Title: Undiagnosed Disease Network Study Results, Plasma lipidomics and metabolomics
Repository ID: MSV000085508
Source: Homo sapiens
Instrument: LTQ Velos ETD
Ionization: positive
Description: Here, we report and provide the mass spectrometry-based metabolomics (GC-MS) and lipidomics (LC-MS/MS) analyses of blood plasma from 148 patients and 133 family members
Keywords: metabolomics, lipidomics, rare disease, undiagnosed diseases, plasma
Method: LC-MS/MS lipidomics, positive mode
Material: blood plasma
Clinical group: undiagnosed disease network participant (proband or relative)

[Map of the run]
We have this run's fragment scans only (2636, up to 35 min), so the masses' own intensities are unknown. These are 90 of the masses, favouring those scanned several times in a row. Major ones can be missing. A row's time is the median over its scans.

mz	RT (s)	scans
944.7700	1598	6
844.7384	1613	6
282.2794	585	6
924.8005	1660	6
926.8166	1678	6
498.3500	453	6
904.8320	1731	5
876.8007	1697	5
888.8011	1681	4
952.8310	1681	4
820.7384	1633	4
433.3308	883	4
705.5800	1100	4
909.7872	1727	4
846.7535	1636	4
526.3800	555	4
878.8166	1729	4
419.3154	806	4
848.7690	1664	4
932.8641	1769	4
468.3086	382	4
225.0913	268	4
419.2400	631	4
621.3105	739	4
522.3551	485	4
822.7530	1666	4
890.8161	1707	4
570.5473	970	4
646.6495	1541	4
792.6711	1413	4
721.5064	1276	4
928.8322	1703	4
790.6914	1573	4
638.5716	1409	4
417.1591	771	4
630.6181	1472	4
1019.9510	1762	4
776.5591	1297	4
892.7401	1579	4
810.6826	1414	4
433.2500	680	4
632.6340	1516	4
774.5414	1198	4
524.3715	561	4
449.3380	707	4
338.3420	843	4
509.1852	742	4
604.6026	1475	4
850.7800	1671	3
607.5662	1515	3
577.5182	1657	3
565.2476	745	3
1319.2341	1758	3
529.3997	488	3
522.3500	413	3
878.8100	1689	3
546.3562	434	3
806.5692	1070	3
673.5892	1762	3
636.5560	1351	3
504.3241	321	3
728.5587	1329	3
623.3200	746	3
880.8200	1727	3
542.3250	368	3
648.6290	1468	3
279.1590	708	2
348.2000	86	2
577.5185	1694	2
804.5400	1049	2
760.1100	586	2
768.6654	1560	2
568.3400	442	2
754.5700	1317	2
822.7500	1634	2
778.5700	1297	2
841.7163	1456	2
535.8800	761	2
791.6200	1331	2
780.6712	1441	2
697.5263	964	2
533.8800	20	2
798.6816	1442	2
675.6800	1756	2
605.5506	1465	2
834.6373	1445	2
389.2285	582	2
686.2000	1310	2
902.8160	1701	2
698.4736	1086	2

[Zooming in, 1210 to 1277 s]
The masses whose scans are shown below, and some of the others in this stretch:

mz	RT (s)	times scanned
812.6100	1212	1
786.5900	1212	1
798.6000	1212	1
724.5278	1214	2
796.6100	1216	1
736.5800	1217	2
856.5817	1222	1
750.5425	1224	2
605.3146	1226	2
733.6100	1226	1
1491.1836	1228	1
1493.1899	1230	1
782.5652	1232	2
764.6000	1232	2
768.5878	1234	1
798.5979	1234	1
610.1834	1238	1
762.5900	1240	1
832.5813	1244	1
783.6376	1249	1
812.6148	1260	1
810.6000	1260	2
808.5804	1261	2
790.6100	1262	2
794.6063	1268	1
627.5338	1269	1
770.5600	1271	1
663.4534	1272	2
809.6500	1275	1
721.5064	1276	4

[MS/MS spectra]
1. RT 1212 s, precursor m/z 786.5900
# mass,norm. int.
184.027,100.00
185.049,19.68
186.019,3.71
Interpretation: Ion formula probably C44H83NO8P+. What was isolated is the M+2 isotope of that ion.

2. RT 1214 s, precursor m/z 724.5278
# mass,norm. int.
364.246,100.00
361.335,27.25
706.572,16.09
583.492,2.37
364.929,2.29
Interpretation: Ion formula probably C41H75NO7P+. A better scan would help confirm this.

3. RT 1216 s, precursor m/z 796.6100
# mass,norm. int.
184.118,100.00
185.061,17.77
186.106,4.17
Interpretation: Ion formula probably C46H85NO7P+. What was isolated is the M+2 isotope of that ion.

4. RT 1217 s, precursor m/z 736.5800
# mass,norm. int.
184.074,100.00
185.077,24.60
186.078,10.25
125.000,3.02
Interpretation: Tentatively the lipid PC O-32:0;O (C40H82NO8P, [M+H]+).
Fragment ions:
184.074 = C5H15NO4P+

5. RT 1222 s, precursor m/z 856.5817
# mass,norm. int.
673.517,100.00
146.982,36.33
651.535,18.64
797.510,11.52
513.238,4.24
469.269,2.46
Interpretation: Tentatively the lipid PC 40:6 (C48H84NO8P, [M+Na]+).
Fragment ions:
797.510 = C45H75NaO8P+ (loss of C3H9N)
513.238 = C27H39NaO6P+
146.982 = C2H5NaO4P+

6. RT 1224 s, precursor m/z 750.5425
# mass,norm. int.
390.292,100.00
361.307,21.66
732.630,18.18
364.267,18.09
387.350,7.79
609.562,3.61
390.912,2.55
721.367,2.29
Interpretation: Composition C43H77NO7P+; not identified further. A better scan would help confirm this.

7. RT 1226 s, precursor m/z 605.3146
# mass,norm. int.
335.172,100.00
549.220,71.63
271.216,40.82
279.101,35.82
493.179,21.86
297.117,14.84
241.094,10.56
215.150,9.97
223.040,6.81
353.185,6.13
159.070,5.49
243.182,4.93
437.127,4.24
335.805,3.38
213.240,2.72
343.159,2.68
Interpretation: Composition C33H51O6P2+; not identified further. A better scan would help confirm this.

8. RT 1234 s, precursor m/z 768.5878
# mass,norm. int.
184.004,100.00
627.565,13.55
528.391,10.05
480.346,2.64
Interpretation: Ion formula probably C44H83NO7P+. A better scan would help confirm this.

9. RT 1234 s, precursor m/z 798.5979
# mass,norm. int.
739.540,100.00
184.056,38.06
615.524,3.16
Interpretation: Ion formula probably C45H85NO8P+. A better scan would help confirm this. Some main peaks are unassigned, so the spectrum may be mixed.

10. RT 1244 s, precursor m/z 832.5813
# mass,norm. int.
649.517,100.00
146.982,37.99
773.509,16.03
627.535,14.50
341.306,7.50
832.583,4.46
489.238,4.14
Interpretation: Tentatively the lipid PC 38:4 (C46H84NO8P, [M+Na]+).
Fragment ions:
832.583 = C46H84NNaO8P+ (precursor)
773.509 = C43H75NaO8P+ (loss of C3H9N)
489.238 = C25H39NaO6P+
341.306 = C21H41O3+
146.982 = C2H5NaO4P+

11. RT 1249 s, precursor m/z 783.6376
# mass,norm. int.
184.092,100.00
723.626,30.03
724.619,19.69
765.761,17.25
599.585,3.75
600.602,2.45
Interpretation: Composition C45H88N2O6P+; not identified further. A better scan would help confirm this. Some main peaks are unassigned, so the spectrum may be mixed.

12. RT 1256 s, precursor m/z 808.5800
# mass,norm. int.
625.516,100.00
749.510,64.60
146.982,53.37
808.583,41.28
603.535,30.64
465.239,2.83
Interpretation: Ion formula probably C44H84NNaO8P+. Class: Glycerophospholipids.
Fragment ions:
808.583 = C44H84NNaO8P+ (precursor)
749.510 = C41H75NaO8P+ (loss of C3H9N)
146.982 = C2H5NaO4P+

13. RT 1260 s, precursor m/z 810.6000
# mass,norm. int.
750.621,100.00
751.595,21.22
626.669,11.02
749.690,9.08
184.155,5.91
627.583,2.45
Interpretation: Ion formula probably C46H85NO8P+.

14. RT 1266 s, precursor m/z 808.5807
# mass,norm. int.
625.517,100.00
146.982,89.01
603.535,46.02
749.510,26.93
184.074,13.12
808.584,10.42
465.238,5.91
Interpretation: Ion C44H84NNaO8P+, likely [M+Na]+ of C44H84NO8P; structure open.
Fragment ions:
808.584 = C44H84NNaO8P+ (precursor)
749.510 = C41H75NaO8P+ (loss of C3H9N)
465.238 = C23H39NaO6P+
146.982 = C2H5NaO4P+

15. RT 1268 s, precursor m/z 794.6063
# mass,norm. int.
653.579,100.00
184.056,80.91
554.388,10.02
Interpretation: Tentatively the lipid PC 38:3 (C46H86NO8P, [M+H-H2O]+). A better scan would help confirm this.

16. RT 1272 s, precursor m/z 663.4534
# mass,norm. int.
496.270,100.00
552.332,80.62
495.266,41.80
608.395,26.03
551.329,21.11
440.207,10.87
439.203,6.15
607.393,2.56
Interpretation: [M+H]+ of C42H63O4P, probably Tris(2,4-di-tert-butylphenyl)phosphate, CC(C)(C)c1ccc(OP(=O)(Oc2ccc(C(C)(C)C)cc2C(C)(C)C)Oc2ccc(C(C)(C)C)cc2C(C)(C)C)c(C(C)(C)C)c1.

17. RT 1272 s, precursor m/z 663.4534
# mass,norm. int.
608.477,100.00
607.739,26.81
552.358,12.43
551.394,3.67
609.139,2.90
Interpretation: Composition C42H64O4P+; not identified further. A better scan would help confirm this.

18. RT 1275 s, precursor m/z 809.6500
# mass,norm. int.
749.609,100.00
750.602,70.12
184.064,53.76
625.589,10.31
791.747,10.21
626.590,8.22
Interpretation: Probably SM 42:4;O2, C47H89N2O6P, as [M+H]+. A better scan would help confirm this.
Fragment ions:
750.602 = C44H83N2O5P+•
749.609 = C45H84NO5P+•
626.590 = C42H76NO2+ (loss of C5H14NO4P)
184.064 = C11H8N2O+•

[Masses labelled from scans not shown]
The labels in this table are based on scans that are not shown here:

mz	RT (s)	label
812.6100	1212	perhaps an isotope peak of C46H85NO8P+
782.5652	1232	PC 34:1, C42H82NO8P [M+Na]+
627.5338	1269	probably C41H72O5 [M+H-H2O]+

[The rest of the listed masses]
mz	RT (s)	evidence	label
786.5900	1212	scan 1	perhaps an isotope peak of C44H83NO8P+
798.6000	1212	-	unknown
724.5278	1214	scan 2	tentatively C41H75NO7P+
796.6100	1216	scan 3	perhaps an isotope peak of C46H85NO7P+
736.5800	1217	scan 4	tentatively PC O-32:0;O, C40H82NO8P [M+H]+
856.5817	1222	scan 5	tentatively PC 40:6, C48H84NO8P [M+Na]+
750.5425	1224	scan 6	probably C43H77NO7P+
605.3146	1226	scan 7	probably C33H51O6P2+
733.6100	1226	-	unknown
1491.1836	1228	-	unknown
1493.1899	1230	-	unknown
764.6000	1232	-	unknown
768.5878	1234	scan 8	tentatively C44H83NO7P+
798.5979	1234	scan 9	tentatively C45H85NO8P+ (the spectrum may be mixed)
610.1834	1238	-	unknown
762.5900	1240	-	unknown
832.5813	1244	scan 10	tentatively PC 38:4, C46H84NO8P [M+Na]+
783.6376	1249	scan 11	probably C45H88N2O6P+ (the spectrum may be mixed)
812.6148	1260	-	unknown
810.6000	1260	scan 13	tentatively C46H85NO8P+
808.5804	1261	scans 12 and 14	probably C44H84NO8P [M+Na]+
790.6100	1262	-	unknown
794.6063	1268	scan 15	tentatively PC 38:3, C46H86NO8P [M+H-H2O]+
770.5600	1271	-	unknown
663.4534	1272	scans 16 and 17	likely Tris(2,4-di-tert-butylphenyl)phosphate, C42H63O4P [M+H]+, usually a lab contaminant
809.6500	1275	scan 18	likely SM 42:4;O2, C47H89N2O6P [M+H]+
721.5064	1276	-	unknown